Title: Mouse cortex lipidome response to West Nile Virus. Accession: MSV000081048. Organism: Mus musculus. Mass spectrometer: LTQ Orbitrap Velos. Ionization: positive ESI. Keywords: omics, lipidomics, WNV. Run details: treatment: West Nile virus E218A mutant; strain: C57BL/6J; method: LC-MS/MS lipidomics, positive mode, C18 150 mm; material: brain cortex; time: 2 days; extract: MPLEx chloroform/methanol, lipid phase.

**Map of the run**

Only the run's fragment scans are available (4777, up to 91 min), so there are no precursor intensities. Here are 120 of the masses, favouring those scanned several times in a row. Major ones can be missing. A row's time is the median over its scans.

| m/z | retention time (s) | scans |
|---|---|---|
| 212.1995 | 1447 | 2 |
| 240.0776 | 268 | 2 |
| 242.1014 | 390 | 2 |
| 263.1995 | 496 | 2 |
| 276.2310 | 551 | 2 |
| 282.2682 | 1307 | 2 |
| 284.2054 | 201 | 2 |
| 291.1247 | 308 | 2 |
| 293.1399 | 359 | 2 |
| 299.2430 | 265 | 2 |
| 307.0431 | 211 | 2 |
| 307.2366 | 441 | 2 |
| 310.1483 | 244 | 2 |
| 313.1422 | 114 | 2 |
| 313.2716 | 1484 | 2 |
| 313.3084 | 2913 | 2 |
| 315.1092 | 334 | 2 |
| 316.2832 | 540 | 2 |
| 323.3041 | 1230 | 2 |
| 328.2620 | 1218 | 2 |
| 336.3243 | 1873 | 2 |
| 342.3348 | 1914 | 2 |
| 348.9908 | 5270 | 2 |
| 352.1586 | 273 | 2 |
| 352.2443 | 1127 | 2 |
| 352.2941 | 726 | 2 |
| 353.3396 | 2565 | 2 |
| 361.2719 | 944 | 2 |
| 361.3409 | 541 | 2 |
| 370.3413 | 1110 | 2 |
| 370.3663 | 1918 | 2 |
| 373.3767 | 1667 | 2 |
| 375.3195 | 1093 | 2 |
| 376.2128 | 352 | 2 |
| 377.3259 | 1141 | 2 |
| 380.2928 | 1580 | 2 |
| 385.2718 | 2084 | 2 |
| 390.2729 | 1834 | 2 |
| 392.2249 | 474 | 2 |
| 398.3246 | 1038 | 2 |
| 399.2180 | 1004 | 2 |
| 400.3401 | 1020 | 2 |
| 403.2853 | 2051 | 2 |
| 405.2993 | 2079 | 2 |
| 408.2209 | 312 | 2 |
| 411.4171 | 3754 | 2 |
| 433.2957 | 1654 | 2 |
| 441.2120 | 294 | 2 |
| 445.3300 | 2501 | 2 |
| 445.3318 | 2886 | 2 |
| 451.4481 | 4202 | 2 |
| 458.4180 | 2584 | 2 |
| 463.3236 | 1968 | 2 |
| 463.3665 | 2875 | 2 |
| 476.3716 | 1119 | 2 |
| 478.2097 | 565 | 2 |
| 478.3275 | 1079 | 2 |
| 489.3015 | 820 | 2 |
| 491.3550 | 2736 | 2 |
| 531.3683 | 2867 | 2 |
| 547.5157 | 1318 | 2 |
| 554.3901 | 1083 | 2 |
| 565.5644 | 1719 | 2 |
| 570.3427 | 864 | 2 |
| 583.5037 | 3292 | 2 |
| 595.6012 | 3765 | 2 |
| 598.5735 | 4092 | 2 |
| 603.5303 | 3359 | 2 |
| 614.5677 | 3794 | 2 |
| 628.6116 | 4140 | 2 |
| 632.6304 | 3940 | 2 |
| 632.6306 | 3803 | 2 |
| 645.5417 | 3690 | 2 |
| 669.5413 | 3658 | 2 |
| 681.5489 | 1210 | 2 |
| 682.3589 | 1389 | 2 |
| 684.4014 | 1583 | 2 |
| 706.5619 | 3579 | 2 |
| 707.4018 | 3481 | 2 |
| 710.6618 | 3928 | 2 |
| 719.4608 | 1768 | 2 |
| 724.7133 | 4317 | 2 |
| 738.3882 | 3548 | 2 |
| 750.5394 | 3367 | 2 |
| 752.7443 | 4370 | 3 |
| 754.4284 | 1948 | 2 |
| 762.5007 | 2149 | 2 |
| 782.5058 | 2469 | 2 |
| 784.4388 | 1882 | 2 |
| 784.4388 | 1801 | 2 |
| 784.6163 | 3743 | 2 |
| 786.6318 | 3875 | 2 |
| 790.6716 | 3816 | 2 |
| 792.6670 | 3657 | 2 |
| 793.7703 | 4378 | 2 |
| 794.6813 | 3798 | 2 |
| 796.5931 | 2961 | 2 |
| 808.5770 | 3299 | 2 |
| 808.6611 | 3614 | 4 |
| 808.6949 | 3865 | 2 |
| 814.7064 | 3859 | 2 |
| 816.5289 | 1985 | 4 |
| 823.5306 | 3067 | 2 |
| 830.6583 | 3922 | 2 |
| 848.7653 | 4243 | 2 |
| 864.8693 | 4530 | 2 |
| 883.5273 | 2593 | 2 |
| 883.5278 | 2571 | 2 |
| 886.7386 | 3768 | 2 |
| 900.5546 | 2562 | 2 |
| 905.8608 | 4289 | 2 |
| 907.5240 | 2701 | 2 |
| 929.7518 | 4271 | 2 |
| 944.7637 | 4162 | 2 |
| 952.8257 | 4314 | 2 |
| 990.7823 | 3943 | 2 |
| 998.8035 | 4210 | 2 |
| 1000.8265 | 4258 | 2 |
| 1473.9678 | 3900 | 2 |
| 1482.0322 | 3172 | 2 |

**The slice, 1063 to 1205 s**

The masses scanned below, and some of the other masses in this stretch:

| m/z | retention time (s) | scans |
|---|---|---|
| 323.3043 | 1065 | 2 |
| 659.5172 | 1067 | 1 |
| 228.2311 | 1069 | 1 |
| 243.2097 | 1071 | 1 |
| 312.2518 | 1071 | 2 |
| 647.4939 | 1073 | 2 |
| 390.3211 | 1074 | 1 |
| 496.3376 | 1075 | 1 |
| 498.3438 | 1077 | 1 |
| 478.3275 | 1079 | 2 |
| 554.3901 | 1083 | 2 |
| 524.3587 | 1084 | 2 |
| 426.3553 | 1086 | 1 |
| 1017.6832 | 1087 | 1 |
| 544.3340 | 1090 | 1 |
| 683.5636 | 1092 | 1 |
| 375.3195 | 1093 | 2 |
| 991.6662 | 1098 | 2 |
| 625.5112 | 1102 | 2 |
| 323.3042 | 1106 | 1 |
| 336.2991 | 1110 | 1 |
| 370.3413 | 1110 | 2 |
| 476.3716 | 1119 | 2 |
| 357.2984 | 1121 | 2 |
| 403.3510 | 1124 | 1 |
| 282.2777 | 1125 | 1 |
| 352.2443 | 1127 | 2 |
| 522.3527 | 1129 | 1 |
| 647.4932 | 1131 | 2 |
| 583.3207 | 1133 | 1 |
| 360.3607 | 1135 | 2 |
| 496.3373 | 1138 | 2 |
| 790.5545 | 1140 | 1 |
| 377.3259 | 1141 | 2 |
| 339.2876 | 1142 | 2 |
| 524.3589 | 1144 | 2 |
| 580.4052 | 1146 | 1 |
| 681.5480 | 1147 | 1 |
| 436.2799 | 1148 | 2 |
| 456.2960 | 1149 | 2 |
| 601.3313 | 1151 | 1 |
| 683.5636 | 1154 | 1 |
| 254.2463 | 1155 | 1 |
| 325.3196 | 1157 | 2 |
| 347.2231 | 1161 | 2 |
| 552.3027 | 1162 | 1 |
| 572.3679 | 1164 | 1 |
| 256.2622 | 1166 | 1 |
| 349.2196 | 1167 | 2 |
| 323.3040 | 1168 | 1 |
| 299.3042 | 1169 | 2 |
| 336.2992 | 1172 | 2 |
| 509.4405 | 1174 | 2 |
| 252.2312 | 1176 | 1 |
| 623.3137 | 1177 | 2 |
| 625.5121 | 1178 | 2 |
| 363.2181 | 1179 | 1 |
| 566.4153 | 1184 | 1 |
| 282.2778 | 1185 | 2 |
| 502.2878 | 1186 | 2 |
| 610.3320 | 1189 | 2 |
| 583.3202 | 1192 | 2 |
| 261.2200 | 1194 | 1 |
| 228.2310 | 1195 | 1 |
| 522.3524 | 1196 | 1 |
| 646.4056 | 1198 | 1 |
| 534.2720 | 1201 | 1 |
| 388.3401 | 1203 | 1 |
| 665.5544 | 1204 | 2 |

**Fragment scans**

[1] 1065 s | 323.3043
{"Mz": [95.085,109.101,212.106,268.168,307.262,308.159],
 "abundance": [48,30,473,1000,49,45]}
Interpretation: The ion is C20H39N2O+. This scan alone may not settle the call. Some main peaks are unassigned, so the spectrum may be mixed.

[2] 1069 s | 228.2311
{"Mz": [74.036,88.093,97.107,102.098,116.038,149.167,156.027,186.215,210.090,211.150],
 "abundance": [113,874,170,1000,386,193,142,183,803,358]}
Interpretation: Best ion formula, uncertain: C14H30NO+. This scan alone may not settle the call. Some main peaks are unassigned, so the spectrum may be mixed.

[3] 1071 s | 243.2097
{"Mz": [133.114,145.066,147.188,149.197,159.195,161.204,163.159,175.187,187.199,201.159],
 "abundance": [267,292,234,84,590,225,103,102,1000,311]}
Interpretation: Best ion formula, uncertain: C18H27+. This ion alone may not settle the call. Some main peaks are unassigned, so the spectrum may be mixed.

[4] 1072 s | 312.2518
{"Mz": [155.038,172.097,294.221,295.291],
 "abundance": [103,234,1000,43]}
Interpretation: The ion is C18H34NO3+. This scan alone may not settle the call.

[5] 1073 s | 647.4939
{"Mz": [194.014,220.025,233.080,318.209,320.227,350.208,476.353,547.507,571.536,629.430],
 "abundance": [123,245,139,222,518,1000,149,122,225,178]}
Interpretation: Best ion formula, uncertain: C36H68N2NaO6+. This scan alone may not settle the call.

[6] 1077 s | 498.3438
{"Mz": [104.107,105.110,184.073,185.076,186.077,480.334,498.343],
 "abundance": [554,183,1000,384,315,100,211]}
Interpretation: The ion is C24H51NO7P+. (p = 0.95) Likely class: Glycerophospholipids. What was isolated is the M+2 isotope of that ion.

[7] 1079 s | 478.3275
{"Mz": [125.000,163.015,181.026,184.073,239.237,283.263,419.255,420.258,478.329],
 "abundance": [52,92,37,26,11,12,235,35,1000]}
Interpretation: Probably LPC O-16:2, C24H48NO6P, as [M+H]+. (p = 0.74).
Peaks:
  m/z 125.000 C2H6O4P+
  m/z 163.015 C5H8O4P+
  m/z 181.026 C5H10O5P+
  m/z 184.073 C5H15NO4P+
  m/z 239.237 C16H31O+
  m/z 283.263 C18H35O2+
  m/z 419.255 C21H40O6P+ (C3H9N lost)
  m/z 478.329 precursor

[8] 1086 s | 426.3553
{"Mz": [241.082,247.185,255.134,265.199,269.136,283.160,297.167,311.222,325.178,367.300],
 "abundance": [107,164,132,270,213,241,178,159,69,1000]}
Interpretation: Best ion formula, uncertain: C25H48NO4+. This scan alone may not settle the call.

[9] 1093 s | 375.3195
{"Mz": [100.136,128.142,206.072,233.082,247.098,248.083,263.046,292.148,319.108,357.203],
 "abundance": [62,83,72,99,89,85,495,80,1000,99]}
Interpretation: Fragments with one fitting formula: 128.142 C8H18N+.

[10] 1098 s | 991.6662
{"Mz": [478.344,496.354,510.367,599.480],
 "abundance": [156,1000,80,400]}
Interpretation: The ion is C48H101N2O14P2+. This scan alone may not settle the call. (p = 0.97).
Peaks:
  m/z 510.367 C29H53NO4P+
  m/z 599.480 C35H68O5P+

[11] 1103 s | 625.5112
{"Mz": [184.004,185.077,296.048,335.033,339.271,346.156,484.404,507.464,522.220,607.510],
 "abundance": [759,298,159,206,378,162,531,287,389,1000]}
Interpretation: Best ion formula, uncertain: C36H69N2O6+. This ion alone may not settle the call.

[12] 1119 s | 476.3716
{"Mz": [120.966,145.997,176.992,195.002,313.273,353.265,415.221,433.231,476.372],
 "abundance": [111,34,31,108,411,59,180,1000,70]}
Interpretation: Best ion formula, uncertain: C29H50NO4+. Some main peaks are unassigned, so the spectrum may be mixed.

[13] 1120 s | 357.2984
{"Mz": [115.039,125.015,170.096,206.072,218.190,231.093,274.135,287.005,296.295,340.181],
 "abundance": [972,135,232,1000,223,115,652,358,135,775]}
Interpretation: Best ion formula, uncertain: C21H41O4+. This ion alone may not settle the call.

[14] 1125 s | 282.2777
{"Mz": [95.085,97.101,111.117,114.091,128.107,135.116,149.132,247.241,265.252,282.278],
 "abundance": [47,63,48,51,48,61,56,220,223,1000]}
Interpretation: A weak lead: FA 18:1 amide, C18H35NO, [M+H]+. (p = 0.50).
Peaks:
  m/z 95.085 C7H11+
  m/z 97.101 C7H13+
  m/z 111.117 C8H15+
  m/z 114.091 C6H12NO+
  m/z 128.107 C7H14NO+
  m/z 135.116 C10H15+
  m/z 149.132 C11H17+
  m/z 247.241 C18H31+ (H2O + NH3 lost)
  m/z 265.252 C18H33O+ (NH3 lost)
  m/z 282.278 precursor

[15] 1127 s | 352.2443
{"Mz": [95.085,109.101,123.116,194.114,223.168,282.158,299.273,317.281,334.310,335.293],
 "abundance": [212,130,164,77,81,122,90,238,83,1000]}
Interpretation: Fragments with one fitting formula: 123.116 C9H15+, 109.101 C8H13+, 95.085 C7H11+.

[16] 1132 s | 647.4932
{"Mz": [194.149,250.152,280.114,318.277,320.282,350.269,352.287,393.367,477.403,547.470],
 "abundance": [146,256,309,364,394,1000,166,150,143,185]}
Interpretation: Ion C36H68N2NaO6+, likely [M+Na]+ of C36H68N2O6; structure open. This scan alone may not settle the call. (p = 0.71).
Peaks:
  m/z 280.114 C12H19NNaO5+
  m/z 318.277 C19H37NNaO+
  m/z 320.282 C20H36N2O+•
  m/z 350.269 C21H36NO3+
  m/z 352.287 C24H36N2+•
  m/z 477.403 C29H53N2O3+

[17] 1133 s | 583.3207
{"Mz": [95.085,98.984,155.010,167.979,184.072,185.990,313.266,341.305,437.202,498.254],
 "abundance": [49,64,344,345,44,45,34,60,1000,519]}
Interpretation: Best ion formula, uncertain: C27H52O11P+. This scan alone may not settle the call.

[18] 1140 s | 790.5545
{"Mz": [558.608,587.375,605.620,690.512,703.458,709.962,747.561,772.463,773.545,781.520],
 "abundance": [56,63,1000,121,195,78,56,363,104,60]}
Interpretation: Best ion formula, uncertain: C42H81NO10P+. (p = 0.53).
Peaks:
  m/z 605.620 C41H81O2+

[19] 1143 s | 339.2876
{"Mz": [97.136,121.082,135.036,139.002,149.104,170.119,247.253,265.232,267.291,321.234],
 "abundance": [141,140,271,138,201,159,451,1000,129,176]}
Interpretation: The ion is C21H39O3+. This scan alone may not settle the call. Some main peaks are unassigned, so the spectrum may be mixed.

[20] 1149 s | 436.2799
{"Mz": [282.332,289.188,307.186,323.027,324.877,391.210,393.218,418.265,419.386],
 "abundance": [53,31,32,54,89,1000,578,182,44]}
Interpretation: The ion is C21H43NO6P+. This scan alone may not settle the call.

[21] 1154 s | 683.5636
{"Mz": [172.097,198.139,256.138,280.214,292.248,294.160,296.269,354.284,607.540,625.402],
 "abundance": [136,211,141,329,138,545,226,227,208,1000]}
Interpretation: Fragments with one fitting formula: 172.097 C8H14NO3+.

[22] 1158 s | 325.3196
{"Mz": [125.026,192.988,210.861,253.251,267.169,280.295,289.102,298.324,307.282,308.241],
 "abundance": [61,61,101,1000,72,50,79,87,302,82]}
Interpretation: Best ion formula, uncertain: C20H41N2O+. This scan alone may not settle the call. (p = 0.77).
Peaks:
  m/z 253.251 C17H33O+ (C3H8N2 lost)

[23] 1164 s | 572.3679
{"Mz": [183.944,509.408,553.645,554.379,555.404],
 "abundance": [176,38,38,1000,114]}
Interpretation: The ion is C30H55NO7P+. This scan alone may not settle the call. Some main peaks are unassigned, so the spectrum may be mixed.

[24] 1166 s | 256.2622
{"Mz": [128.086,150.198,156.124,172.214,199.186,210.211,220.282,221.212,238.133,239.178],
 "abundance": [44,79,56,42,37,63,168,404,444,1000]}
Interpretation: Best ion formula, uncertain: C16H34NO+. Some main peaks are unassigned, so the spectrum may be mixed.

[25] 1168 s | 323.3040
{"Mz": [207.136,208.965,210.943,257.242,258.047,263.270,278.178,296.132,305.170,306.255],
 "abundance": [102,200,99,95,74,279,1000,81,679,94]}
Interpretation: Best ion formula, uncertain: C20H39N2O+. This scan alone may not settle the call. Some main peaks are unassigned, so the spectrum may be mixed.

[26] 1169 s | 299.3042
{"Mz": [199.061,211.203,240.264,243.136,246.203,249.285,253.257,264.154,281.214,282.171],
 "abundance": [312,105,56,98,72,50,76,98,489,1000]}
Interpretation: Best ion formula, uncertain: C18H39N2O+. This scan alone may not settle the call. Some main peaks are unassigned, so the spectrum may be mixed.

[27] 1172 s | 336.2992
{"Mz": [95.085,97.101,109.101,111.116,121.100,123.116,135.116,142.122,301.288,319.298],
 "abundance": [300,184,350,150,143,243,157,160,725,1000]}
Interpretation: Fragments with one fitting formula: 142.122 C8H16NO+, 135.116 C10H15+, 123.116 C9H15+, 121.100 C9H13+, 111.116 C8H15+, 109.101 C8H13+, 97.101 C7H13+, 95.085 C7H11+.

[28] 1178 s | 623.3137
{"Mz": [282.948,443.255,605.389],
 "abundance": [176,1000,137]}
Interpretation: The ion is C27H53NaO12P+. This scan alone may not settle the call.

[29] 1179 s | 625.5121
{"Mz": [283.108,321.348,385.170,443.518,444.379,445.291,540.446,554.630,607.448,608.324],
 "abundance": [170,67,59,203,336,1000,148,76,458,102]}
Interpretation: Best ion formula, uncertain: C36H69N2O6+. This ion alone may not settle the call.

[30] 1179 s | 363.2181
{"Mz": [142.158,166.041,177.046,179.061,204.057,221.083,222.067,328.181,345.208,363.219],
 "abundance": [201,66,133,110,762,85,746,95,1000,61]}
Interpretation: Ion C21H32ClN2O+, likely [M+H]+ of C21H31ClN2O; structure open. (p = 0.76).
Peaks:
  m/z 142.158 C9H20N+
  m/z 166.041 C9H9ClN+
  m/z 177.046 C11H10Cl+
  m/z 179.061 C11H12Cl+
  m/z 204.057 C12H11ClN+
  m/z 221.083 C12H14ClN2+
  m/z 222.067 C12H13ClNO+
  m/z 328.181 C21H27ClN+ (H2O + NH3 lost)
  m/z 345.208 C21H30ClN2+ (H2O lost)
  m/z 363.219 precursor

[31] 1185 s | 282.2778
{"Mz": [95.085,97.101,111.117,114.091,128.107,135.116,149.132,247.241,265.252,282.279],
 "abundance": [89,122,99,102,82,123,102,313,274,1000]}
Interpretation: A weak lead: FA 18:1 amide, C18H35NO, [M+H]+. (p = 0.53).
Peaks:
  m/z 95.085 C7H11+
  m/z 97.101 C7H13+
  m/z 111.117 C8H15+
  m/z 114.091 C6H12NO+
  m/z 128.107 C7H14NO+
  m/z 135.116 C10H15+
  m/z 149.132 C11H17+
  m/z 247.241 C18H31+ (H2O + NH3 lost)
  m/z 265.252 C18H33O+ (NH3 lost)
  m/z 282.279 precursor

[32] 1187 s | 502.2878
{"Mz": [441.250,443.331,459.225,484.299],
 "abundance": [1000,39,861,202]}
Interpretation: The ion is C23H46NNaO7P+. This scan alone may not settle the call. Some main peaks are unassigned, so the spectrum may be mixed.

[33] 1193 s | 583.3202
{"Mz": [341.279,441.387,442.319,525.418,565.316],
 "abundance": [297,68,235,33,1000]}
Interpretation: Best ion formula, uncertain: C27H52O11P+. This scan alone may not settle the call.

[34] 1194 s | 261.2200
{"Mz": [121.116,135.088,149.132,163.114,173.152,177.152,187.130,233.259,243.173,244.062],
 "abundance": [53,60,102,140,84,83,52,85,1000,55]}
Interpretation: The ion is C18H29O+. This scan alone may not settle the call. Some main peaks are unassigned, so the spectrum may be mixed.

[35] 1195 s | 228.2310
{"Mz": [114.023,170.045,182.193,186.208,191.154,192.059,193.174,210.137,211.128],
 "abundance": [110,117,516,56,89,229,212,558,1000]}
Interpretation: Best ion formula, uncertain: C14H30NO+. Some main peaks are unassigned, so the spectrum may be mixed.

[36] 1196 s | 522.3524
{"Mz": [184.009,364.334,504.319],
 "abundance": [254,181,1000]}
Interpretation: The ion is C26H53NO7P+. (p = 0.93) Likely class: Glycerophospholipids. This scan alone may not settle the call.

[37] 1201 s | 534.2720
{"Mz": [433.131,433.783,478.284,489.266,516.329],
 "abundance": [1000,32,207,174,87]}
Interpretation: Best ion formula, uncertain: C34H36N3O3+. This scan alone may not settle the call. Some main peaks are unassigned, so the spectrum may be mixed.

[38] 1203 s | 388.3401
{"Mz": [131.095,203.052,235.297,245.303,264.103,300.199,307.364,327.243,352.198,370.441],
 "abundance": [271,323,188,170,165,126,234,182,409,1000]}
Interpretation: The ion is C22H46NO4+. This scan alone may not settle the call.

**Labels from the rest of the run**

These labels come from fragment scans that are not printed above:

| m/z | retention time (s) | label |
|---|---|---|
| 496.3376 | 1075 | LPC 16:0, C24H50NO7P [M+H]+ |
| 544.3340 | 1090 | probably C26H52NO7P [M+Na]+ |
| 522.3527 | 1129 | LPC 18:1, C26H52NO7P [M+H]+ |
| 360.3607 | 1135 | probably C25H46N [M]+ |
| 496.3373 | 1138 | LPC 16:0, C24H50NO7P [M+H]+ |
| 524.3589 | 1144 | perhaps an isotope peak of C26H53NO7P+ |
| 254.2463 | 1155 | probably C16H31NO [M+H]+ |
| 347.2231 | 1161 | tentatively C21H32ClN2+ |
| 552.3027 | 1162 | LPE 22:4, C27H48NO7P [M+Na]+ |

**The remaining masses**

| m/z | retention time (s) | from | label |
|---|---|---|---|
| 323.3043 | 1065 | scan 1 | probably C20H39N2O+ (the spectrum may be mixed) |
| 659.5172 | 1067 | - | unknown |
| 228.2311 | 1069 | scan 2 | tentatively C14H30NO+ (the spectrum may be mixed) |
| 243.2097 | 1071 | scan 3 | tentatively C18H27+ (the spectrum may be mixed) |
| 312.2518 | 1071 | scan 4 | probably C18H34NO3+ |
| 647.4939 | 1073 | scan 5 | tentatively C36H68N2NaO6+ |
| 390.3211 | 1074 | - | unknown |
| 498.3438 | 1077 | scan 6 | perhaps an isotope peak of C24H51NO7P+ |
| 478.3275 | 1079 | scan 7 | likely LPC O-16:2, C24H48NO6P [M+H]+ |
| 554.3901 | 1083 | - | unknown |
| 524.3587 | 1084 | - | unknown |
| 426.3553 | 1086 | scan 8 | tentatively C25H48NO4+ |
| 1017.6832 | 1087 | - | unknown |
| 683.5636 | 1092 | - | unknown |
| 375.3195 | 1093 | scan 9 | unknown |
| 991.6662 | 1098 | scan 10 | probably C48H101N2O14P2+ |
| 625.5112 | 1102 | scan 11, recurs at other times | tentatively C36H69N2O6+ (perhaps background, or a peak's tail) |
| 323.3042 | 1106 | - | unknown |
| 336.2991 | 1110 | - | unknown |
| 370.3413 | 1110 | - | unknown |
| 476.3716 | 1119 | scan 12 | tentatively C29H50NO4+ (the spectrum may be mixed) |
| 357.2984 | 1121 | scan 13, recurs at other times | tentatively C21H41O4+ (perhaps background, or a peak's tail) |
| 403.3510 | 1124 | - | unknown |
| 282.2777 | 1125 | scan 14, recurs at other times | tentatively FA 18:1 amide, C18H35NO [M+H]+, usually a lab contaminant (perhaps background, or a peak's tail) |
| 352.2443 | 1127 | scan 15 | unknown |
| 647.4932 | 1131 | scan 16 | probably C36H68N2O6 [M+Na]+ |
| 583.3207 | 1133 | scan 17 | tentatively C27H52O11P+ |
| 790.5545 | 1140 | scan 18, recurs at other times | tentatively C42H81NO10P+ (perhaps background, or a peak's tail) |
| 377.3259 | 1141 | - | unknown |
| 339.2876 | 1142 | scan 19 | probably C21H39O3+ (the spectrum may be mixed) |
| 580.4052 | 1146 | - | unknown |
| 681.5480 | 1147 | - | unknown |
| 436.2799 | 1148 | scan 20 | probably C21H43NO6P+ |
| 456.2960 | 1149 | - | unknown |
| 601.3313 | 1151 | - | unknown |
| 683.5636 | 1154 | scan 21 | unknown |
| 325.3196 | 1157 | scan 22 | tentatively C20H41N2O+ |
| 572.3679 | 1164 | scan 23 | probably C30H55NO7P+ (the spectrum may be mixed) |
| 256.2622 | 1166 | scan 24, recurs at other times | tentatively C16H34NO+ (the spectrum may be mixed) (perhaps background, or a peak's tail) |
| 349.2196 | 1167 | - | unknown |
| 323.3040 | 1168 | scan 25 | tentatively C20H39N2O+ (the spectrum may be mixed) |
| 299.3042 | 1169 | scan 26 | tentatively C18H39N2O+ (the spectrum may be mixed) |
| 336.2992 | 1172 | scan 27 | unknown |
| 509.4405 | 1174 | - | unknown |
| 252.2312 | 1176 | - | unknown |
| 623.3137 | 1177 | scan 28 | probably C27H53NaO12P+ |
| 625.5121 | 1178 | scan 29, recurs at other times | tentatively C36H69N2O6+ (perhaps background, or a peak's tail) |
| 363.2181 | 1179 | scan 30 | probably C21H31ClN2O [M+H]+ |
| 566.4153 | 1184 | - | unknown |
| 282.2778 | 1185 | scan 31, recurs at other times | tentatively FA 18:1 amide, C18H35NO [M+H]+, usually a lab contaminant (perhaps background, or a peak's tail) |
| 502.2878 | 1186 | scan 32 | probably C23H46NNaO7P+ (the spectrum may be mixed) |
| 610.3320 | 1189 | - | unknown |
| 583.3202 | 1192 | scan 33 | tentatively C27H52O11P+ |
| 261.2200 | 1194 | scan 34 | probably C18H29O+ (the spectrum may be mixed) |
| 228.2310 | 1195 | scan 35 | tentatively C14H30NO+ (the spectrum may be mixed) |
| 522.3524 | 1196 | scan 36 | probably C26H53NO7P+ |
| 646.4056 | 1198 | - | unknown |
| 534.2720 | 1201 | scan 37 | tentatively C34H36N3O3+ (the spectrum may be mixed) |
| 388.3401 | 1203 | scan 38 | probably C22H46NO4+ |
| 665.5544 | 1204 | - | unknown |